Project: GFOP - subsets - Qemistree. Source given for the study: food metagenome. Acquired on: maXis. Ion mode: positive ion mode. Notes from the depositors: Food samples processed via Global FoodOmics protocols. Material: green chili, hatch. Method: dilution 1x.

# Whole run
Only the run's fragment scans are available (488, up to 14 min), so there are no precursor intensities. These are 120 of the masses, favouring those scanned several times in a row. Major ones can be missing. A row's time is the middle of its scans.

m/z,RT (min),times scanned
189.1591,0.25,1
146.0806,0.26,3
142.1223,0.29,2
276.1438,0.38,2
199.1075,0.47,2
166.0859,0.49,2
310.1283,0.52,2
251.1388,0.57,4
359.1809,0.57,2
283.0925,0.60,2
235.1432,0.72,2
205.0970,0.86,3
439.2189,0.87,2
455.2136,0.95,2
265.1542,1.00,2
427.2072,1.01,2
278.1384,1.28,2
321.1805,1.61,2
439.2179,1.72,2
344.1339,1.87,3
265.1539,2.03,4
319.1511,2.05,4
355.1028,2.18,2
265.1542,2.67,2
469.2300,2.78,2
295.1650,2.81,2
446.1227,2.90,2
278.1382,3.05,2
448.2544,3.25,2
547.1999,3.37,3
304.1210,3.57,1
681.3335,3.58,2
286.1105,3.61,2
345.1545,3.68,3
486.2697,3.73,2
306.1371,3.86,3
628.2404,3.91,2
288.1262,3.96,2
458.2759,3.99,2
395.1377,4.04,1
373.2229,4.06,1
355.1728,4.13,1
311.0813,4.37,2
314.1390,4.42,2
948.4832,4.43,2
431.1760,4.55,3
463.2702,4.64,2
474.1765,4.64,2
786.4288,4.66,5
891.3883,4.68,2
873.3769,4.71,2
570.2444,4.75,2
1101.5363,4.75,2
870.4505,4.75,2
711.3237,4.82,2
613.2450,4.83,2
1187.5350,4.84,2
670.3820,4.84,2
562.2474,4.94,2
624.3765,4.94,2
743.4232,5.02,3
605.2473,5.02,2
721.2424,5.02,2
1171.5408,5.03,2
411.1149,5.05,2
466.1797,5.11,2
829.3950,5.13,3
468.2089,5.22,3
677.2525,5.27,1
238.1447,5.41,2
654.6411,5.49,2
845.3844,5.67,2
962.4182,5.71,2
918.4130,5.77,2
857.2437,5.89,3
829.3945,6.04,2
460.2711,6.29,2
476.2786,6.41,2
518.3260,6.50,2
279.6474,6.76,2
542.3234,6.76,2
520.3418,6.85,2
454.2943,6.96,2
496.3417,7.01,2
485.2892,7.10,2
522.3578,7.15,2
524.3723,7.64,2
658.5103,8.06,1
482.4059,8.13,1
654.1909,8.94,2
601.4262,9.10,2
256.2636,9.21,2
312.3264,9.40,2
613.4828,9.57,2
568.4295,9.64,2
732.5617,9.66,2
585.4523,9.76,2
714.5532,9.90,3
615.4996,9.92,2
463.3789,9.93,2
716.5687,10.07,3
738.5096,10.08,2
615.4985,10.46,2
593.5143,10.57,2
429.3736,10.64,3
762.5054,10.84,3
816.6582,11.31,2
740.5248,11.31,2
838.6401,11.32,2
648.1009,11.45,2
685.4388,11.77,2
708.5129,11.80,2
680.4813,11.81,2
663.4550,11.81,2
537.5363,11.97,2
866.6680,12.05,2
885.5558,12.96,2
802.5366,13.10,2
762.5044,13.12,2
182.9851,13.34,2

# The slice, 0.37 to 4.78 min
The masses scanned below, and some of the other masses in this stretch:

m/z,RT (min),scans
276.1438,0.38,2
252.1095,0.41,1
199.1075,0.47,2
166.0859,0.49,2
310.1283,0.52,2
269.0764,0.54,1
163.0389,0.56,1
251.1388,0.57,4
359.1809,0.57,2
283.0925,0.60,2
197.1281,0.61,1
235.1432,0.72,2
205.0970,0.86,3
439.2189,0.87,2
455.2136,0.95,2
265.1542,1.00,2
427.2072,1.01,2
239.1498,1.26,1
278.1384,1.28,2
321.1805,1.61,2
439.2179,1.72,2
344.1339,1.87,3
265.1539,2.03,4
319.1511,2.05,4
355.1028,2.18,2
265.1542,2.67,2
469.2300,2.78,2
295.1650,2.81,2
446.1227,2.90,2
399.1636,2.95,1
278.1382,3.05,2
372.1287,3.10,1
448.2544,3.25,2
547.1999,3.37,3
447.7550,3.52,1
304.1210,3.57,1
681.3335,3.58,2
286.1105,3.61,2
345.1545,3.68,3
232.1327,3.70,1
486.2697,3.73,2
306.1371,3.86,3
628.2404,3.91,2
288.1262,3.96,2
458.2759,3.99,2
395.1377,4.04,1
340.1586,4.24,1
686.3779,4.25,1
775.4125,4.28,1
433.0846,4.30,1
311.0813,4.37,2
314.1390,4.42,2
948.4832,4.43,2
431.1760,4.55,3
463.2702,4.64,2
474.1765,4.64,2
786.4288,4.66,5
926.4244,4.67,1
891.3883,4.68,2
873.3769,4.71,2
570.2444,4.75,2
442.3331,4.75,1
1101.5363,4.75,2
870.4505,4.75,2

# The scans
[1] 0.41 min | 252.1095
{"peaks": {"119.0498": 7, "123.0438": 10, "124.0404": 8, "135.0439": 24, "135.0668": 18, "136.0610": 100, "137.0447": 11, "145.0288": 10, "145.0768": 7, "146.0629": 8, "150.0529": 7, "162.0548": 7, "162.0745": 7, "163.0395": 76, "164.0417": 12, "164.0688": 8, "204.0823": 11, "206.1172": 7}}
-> Ion formula probably C10H14N5O3+.
Annotated peaks: 145.0768: C9H9N2+; 137.0447: C5H5N4O+; 136.0610: C5H6N5+; 135.0668: C6H7N4+; 123.0438: C7H7O2+

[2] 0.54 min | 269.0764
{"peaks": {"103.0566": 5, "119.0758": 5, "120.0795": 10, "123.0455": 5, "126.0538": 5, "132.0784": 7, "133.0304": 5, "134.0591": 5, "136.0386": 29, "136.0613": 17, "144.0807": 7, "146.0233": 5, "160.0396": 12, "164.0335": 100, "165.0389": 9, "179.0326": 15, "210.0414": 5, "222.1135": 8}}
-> Candidate ion formulas, none certain: C11H13N2O6+ 0.43. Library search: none.

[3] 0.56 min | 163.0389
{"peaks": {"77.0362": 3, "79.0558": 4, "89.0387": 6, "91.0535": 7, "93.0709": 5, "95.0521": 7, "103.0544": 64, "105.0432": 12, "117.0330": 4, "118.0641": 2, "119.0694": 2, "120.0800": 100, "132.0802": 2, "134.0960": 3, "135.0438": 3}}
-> Small ions: 103.0544 C8H7+, 91.0535 C7H7+, 89.0387 C7H5+. No formula scored well. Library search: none.

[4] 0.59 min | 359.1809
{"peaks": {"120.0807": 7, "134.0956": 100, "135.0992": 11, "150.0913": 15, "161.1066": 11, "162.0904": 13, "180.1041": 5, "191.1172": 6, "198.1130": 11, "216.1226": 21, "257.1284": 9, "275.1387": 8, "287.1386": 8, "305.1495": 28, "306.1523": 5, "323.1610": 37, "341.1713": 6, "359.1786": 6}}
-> Ion C16H27N2O7+, likely [M+H]+ of C16H26N2O7; structure open.
Candidates for C16H26N2O7 [M+H]+, with the chance of each: 0.15 O=Cc1ccc(CO)n1CCCCNCC(=O)C(O)C(O)C(O)CO (in silico); 0.85 something else
Annotated peaks: 359.1786: C16H27N2O7+ precursor; 341.1713: C16H25N2O6+ loss of H2O; 323.1610: C16H23N2O5+ loss of 2 H2O; 305.1495: C16H21N2O4+ loss of 3 H2O; 287.1386: C16H19N2O3+; 275.1387: C15H19N2O3+; 257.1284: C15H17N2O2+; 216.1226: C10H18NO4+; 198.1130: C10H16NO3+; 191.1172: C11H15N2O+; 162.0904: C10H12NO+; 161.1066: C10H13N2+; 150.0913: C9H12NO+; 134.0956: C9H12N+; 120.0807: C8H10N+

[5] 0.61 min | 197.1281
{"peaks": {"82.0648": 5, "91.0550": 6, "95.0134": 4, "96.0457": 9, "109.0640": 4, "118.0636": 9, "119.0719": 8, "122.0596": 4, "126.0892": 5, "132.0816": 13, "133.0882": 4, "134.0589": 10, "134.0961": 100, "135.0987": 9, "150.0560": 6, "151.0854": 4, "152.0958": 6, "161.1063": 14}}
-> Ion C10H17N2O2+, likely [M+H]+ of C10H16N2O2; structure open.
Annotated peaks: 161.1063: C10H13N2+ loss of 2 H2O; 151.0854: C8H11N2O+ loss of C2H6O; 134.0961: C9H12N+ loss of CH5NO2; 134.0589: C8H8NO+; 132.0816: C9H10N+; 122.0596: C7H8NO+ loss of C3H9NO; 109.0640: C7H9O+ loss of C3H8N2O; 91.0550: C7H7+; 82.0648: C5H8N+

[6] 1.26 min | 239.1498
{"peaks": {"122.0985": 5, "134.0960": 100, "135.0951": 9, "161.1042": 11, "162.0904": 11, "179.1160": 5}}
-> Small ions: 134.0960 C9H12N+. Candidate ion formulas, none certain: C11H19N4O2+ 0.36. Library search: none.

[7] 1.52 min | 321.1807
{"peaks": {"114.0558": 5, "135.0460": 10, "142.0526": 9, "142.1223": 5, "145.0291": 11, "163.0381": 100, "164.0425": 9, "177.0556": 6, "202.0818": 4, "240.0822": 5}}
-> Candidate ion formulas, none certain: C17H25N2O4+ 0.52. Assuming C17H25N2O4+: fragments: 177.0556 C10H9O3+, 163.0381 C9H7O3+, 145.0291 C9H5O2+, 142.1223 C8H16NO+, 114.0558 C5H8NO2+. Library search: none.

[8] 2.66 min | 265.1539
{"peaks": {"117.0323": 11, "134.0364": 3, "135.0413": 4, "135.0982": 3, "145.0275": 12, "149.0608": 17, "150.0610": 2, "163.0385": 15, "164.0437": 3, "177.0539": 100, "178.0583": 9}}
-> Tentatively COc1ccc(C=CC(=O)NCCCCN)cc1O (C14H20N2O3, [M+H]+). Class: Cinnamic acids and derivatives.
Candidates for C14H20N2O3 [M+H]+, with the chance of each: 0.69 COc1ccc(C=CC(=O)NCCCCN)cc1O; 0.16 Feruloylputrescine, COc1cc(C=CC(=O)NCCCCN)ccc1O; 0.15 something else
Annotated peaks: 177.0539: C10H9O3+ loss of C4H12N2; 163.0385: C9H7O3+; 145.0275: C9H5O2+; 117.0323: C8H5O+

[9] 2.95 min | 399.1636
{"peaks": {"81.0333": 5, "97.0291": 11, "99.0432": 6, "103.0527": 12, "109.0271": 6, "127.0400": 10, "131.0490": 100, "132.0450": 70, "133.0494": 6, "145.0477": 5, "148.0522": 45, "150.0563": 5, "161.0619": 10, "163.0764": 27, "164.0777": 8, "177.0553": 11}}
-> Ion C19H27O9+, likely [M+H]+ of C19H26O9; structure open.
Annotated peaks: 177.0553: C10H9O3+; 163.0764: C10H11O2+; 148.0522: C9H8O2+•; 131.0490: C9H7O+; 99.0432: C5H7O2+; 97.0291: C5H5O2+; 81.0333: C5H5O+

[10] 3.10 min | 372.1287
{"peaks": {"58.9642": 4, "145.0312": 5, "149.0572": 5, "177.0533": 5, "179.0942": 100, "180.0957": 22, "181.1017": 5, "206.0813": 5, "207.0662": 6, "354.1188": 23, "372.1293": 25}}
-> Ion formula C16H22NO9+; adduct and structure open. This scan alone may not settle the call.
Annotated peaks: 372.1293: C16H22NO9+ precursor; 354.1188: C16H20NO8+ loss of H2O; 207.0662: C11H11O4+; 206.0813: C11H12NO3+; 179.0942: C10H13NO2+•; 177.0533: C10H9O3+

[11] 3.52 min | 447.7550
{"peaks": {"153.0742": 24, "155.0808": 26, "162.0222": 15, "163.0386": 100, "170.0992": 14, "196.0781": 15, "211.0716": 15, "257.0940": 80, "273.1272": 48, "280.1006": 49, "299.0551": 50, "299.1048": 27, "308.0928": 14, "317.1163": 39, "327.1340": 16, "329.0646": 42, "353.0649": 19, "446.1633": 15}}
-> No formula scored well. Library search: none.

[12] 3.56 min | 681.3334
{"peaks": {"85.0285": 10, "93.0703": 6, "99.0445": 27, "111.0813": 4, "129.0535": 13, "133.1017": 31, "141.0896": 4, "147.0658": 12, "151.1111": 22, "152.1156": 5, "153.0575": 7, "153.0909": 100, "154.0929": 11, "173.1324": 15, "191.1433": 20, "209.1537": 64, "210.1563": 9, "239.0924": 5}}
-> Small ions: 173.1324 C13H17+, 133.1017 C10H13+, 99.0445 C5H7O2+, 93.0703 C7H9+, 85.0285 C4H5O2+. No formula scored well. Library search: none.

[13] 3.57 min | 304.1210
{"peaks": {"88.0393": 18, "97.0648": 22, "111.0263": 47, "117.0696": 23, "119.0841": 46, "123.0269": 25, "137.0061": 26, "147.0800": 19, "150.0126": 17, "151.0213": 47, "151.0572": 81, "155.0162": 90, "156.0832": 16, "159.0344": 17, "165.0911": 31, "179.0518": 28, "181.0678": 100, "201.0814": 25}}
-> Ion C13H22NO5S+, likely [M+H]+ of C13H21NO5S; structure open.
Annotated peaks: 181.0678: C10H13OS+; 179.0518: C10H11OS+; 165.0911: C10H13O2+; 156.0832: C8H14NS+; 155.0162: C7H7O2S+; 151.0572: C9H11S+; 151.0213: C8H7OS+; 150.0126: C8H6OS+•; 147.0800: C10H11O+; 137.0061: C7H5OS+; 123.0269: C7H7S+; 117.0696: C9H9+; 111.0263: C6H7S+; 97.0648: C6H9O+; 88.0393: C3H6NO2+

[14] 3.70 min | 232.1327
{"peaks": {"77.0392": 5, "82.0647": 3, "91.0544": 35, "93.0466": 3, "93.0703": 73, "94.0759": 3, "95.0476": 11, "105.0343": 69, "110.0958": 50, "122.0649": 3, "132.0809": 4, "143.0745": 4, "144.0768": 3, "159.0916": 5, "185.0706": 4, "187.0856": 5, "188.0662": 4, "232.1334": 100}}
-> Tentatively [(1R,5S)-8-azabicyclo[3.2.1]octan-3-yl] benzoate, O=C(OC1CC2CCC(C1)N2)c1ccccc1 (C14H17NO2, [M+H]+).
Candidates for C14H17NO2 [M+H]+, with the chance of each: 0.69 [(1R,5S)-8-azabicyclo[3.2.1]octan-3-yl] benzoate, O=C(OC1CC2CCC(C1)N2)c1ccccc1; 0.31 something else
Annotated peaks: 232.1334: C14H18NO2+ precursor; 132.0809: C9H10N+; 110.0958: C7H12N+; 105.0343: C7H5O+; 93.0703: C7H9+; 91.0544: C7H7+; 82.0647: C5H8N+; 77.0392: C6H5+

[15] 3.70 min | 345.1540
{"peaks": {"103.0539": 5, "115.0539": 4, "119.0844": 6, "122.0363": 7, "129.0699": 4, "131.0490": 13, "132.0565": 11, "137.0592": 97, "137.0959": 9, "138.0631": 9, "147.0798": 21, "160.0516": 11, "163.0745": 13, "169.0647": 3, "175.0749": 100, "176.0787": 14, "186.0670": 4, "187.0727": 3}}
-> Ion formula C16H25O8+; adduct and structure open. This scan alone may not settle the call.
Annotated peaks: 175.0749: C11H11O2+; 163.0745: C10H11O2+; 160.0516: C10H8O2+•; 147.0798: C10H11O+; 137.0959: C9H13O+; 137.0592: C8H9O2+; 132.0565: C9H8O+•; 131.0490: C9H7O+; 119.0844: C9H11+; 115.0539: C9H7+; 103.0539: C8H7+

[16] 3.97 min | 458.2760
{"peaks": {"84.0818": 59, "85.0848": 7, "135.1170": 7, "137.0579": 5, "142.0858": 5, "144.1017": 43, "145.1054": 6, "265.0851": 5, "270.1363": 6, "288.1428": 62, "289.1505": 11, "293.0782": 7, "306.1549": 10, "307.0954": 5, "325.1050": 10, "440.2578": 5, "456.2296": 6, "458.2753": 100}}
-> Small ions: 135.1170 C10H15+, 84.0818 C5H10N+. Commonly read as 84.0818 (lysine or pipecolate immonium), though other structures fit. Candidate ion formulas, none certain: C23H40NO8+ 0.37. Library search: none.

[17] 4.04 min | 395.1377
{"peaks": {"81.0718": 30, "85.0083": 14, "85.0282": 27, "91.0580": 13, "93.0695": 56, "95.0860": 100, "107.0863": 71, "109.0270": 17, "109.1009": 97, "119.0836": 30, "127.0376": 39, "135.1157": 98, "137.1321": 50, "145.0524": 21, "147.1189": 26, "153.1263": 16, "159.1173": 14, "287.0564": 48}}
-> Small ions: 159.1173 C12H15+, 137.1321 C10H17+, 109.1009 C8H13+, 107.0863 C8H11+, 95.0860 C7H11+, 93.0695 C7H9+, 85.0282 C4H5O2+. No formula scored well. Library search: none.

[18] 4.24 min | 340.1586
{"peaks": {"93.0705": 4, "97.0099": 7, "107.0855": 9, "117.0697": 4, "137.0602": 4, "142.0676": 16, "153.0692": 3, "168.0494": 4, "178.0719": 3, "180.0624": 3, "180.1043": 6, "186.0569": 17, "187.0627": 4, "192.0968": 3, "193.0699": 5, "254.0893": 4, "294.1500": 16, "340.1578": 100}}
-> Ion formula probably C17H26NO4S+.
Annotated peaks: 340.1578: C17H26NO4S+ precursor; 294.1500: C16H24NO2S+ loss of CH2O2; 192.0968: C12H16S+•; 186.0569: C8H12NO2S+; 180.1043: C7H18NO2S+; 153.0692: C12H9+; 142.0676: C7H12NS+; 137.0602: C8H9O2+; 117.0697: C9H9+; 107.0855: C8H11+; 97.0099: C5H5S+; 93.0705: C7H9+

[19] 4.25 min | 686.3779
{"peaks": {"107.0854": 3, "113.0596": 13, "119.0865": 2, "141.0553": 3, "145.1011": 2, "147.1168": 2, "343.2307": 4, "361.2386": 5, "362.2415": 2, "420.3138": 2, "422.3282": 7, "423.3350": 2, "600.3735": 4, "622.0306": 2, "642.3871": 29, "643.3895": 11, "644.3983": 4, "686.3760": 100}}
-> Neutral losses: CO2 to 642.3871, C3H2O3 to 600.3735. Small ions: 147.1168 C11H15+, 145.1011 C11H13+, 141.0553 C7H9O3+, 119.0865 C9H11+, 107.0854 C8H11+. No formula scored well. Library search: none.

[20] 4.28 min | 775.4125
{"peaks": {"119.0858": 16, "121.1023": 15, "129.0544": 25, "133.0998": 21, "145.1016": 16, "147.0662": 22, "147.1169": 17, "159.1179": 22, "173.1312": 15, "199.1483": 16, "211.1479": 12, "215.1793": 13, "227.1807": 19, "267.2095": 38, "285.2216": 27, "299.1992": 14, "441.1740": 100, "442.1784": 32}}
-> Small ions: 147.1169 C11H15+, 145.1016 C11H13+, 119.0858 C9H11+. No formula scored well. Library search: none.

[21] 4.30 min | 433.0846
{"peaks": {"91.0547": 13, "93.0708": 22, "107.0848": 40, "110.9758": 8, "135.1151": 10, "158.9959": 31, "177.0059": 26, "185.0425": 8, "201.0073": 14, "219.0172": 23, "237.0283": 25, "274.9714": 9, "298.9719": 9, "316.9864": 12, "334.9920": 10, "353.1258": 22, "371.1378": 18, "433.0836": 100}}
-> Neutral losses: SO3 to 353.1258. Small ions: 107.0848 C8H11+, 93.0708 C7H9+, 91.0547 C7H7+. Commonly read as 91.0547 (benzyl or tropylium), though other structures fit. Candidate ion formulas, none certain: C21H18N2NaO5S+ 0.27. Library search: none.

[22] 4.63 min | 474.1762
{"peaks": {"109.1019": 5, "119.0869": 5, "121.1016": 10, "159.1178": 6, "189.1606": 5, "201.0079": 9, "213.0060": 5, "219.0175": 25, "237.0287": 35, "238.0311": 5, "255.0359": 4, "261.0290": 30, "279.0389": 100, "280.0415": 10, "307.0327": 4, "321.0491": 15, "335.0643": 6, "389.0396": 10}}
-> Small ions: 159.1178 C12H15+, 121.1016 C9H13+. No formula scored well. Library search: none.

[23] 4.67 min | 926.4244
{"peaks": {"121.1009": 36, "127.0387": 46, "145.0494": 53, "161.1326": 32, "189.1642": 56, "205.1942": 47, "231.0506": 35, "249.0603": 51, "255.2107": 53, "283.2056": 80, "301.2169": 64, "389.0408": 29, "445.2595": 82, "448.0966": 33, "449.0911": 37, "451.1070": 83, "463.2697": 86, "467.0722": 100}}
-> Ion formula probably C41H68NO22+.
Annotated peaks: 463.2697: C26H39O7+; 451.1070: C17H23O14+; 449.0911: C17H21O14+; 445.2595: C26H37O6+; 301.2169: C20H29O2+; 283.2056: C20H27O+; 255.2107: C19H27+; 249.0603: C9H13O8+; 231.0506: C9H11O7+; 205.1942: C15H25+; 189.1642: C14H21+; 161.1326: C12H17+; 145.0494: C6H9O4+; 127.0387: C6H7O3+; 121.1009: C9H13+

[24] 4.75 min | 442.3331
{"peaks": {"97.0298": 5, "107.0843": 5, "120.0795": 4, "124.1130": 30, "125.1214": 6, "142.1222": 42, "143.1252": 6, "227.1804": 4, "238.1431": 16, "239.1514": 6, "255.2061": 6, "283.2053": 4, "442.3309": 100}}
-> Ion formula probably C28H44NO3+.
Annotated peaks: 442.3309: C28H44NO3+ precursor; 283.2053: C20H27O+; 239.1514: C13H21NO3+•; 238.1431: C13H20NO3+; 227.1804: C17H23+; 142.1222: C8H16NO+; 124.1130: C8H14N+; 120.0795: C8H10N+; 107.0843: C8H11+

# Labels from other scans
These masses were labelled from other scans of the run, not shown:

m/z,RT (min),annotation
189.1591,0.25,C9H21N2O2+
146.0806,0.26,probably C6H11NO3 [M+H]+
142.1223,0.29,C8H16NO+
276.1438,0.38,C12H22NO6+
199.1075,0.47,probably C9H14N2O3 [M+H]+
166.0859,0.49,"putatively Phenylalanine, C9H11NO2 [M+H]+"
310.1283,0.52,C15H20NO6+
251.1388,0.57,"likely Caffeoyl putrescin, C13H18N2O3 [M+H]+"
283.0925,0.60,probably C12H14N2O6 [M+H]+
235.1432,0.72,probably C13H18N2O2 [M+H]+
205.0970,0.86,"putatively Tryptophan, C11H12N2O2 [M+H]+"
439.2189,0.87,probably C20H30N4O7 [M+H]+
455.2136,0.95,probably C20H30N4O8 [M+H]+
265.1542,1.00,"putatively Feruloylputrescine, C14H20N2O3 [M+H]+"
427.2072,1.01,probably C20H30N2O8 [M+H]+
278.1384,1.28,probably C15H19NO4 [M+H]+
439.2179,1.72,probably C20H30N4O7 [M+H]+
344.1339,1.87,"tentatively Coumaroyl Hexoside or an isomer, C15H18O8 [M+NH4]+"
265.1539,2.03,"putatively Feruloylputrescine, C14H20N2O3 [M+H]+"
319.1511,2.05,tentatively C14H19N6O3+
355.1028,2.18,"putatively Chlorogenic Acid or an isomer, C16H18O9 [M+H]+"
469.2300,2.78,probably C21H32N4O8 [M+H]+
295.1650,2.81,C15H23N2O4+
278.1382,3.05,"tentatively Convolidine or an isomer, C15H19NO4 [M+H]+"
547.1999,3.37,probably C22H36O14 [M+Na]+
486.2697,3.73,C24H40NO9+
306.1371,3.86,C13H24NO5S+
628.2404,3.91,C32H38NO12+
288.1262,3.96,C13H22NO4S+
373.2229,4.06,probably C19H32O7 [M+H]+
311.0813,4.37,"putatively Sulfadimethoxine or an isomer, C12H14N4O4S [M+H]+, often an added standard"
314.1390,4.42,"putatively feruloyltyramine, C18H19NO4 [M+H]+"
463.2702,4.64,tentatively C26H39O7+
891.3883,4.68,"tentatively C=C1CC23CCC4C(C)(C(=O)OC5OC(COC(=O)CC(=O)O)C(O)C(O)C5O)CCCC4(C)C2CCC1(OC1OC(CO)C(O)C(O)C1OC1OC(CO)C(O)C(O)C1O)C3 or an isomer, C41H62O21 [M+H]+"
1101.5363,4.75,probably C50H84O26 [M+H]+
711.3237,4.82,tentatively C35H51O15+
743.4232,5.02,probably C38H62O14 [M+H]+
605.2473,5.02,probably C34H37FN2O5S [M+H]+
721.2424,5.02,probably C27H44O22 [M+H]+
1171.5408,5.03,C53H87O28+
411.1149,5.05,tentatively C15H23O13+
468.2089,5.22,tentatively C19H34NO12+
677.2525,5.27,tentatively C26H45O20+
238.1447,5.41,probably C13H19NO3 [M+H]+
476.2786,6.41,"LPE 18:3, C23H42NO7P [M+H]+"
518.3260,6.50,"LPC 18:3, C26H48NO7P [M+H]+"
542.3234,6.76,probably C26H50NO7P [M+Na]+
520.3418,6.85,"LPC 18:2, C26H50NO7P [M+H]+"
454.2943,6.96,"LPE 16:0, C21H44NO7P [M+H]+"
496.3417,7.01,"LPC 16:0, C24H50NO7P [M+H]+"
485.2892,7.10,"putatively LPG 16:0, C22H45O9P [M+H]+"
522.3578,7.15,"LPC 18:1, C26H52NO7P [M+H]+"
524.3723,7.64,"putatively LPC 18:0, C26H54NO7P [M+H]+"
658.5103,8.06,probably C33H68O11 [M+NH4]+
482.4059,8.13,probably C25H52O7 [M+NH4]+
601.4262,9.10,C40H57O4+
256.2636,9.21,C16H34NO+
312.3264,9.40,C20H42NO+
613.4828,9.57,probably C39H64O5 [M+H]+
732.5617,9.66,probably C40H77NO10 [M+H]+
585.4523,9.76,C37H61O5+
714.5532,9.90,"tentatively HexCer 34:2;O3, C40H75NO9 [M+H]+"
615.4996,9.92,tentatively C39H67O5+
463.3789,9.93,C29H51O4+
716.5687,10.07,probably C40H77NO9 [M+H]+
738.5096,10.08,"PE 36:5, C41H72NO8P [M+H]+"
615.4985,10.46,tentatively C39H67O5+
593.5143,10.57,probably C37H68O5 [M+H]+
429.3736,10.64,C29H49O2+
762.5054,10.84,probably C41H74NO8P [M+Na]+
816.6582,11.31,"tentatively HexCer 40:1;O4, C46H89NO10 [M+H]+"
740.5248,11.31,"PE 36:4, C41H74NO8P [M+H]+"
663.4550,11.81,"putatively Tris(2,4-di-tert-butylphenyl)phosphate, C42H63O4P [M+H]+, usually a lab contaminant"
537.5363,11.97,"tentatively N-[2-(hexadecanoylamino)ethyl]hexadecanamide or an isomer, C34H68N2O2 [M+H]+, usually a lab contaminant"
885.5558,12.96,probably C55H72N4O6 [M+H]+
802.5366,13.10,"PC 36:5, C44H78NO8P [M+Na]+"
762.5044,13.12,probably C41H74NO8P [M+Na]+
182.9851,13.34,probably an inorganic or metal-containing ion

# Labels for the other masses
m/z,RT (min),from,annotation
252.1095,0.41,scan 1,tentatively C10H14N5O3+
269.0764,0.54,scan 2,unlabelled
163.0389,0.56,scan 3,unlabelled
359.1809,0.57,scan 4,probably C16H26N2O7 [M+H]+
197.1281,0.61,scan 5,probably C10H16N2O2 [M+H]+
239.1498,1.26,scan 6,unlabelled
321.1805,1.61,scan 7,unlabelled
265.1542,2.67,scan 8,"tentatively COc1ccc(C=CC(=O)NCCCCN)cc1O, C14H20N2O3 [M+H]+"
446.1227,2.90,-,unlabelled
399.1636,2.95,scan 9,probably C19H26O9 [M+H]+
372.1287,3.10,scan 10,probably C16H22NO9+
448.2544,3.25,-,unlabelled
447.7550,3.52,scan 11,unlabelled
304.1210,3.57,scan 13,probably C13H21NO5S [M+H]+
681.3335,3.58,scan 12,unlabelled
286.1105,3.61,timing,probably [M+H-H2O]+ of the molecule that gives 304.1210 (C13H21NO5S)
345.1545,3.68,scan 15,probably C16H25O8+
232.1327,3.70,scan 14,"tentatively [(1R,5S)-8-azabicyclo[3.2.1]octan-3-yl] benzoate, C14H17NO2 [M+H]+"
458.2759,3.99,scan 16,unlabelled
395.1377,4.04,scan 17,unlabelled
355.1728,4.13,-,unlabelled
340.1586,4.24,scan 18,tentatively C17H26NO4S+
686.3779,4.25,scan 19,unlabelled
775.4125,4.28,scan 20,unlabelled
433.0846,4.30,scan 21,unlabelled
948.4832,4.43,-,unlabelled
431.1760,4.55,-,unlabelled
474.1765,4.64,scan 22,unlabelled
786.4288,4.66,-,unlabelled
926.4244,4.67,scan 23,tentatively C41H68NO22+
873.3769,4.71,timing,probably [M+H-H2O]+ of the molecule that gives 891.3883 (C41H62O21)
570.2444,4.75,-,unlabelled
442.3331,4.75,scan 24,tentatively C28H44NO3+
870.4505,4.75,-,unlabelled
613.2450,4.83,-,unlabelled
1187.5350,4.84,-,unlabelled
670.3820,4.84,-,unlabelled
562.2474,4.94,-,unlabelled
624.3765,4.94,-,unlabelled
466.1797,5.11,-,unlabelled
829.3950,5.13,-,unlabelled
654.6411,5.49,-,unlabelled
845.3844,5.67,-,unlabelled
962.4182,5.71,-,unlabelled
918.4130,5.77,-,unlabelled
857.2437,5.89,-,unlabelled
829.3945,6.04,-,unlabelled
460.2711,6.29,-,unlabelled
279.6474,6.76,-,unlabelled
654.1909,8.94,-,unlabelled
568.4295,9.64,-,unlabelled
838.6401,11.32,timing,probably [M+Na]+ of the molecule that gives 816.6582 (tentatively HexCer 40:1;O4)
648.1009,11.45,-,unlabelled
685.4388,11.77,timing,"probably [M+Na]+ of the molecule that gives 663.4550 (putatively Tris(2,4-di-tert-butylphenyl)phosphate), usually a lab contaminant"
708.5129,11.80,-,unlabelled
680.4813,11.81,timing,"probably [M+NH4]+ of the molecule that gives 663.4550 (putatively Tris(2,4-di-tert-butylphenyl)phosphate), usually a lab contaminant"
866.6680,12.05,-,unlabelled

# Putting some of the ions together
- At 3.57 min, 2 masses probably come from one molecule, C13H21NO5S: 304.1210 [M+H]+ and 286.1105 [M+H-H2O]+.
- At 4.68 min, 2 masses probably come from one molecule, tentatively C=C1CC23CCC4C(C)(C(=O)OC5OC(COC(=O)CC(=O)O)C(O)C(O)C5O)CCCC4(C)C2CCC1(OC1OC(CO)C(O)C(O)C1OC1OC(CO)C(O)C(O)C1O)C3 or an isomer (C41H62O21): 891.3883 [M+H]+ and 873.3769 [M+H-H2O]+.
- At 11.31 min, 2 masses probably come from one molecule, tentatively HexCer 40:1;O4 (C46H89NO10): 816.6582 [M+H]+ and 838.6401 [M+Na]+.
- At 11.81 min, 3 masses probably come from one molecule, putatively Tris(2,4-di-tert-butylphenyl)phosphate (C42H63O4P), usually a lab contaminant: 663.4550 [M+H]+, 685.4388 [M+Na]+ and 680.4813 [M+NH4]+.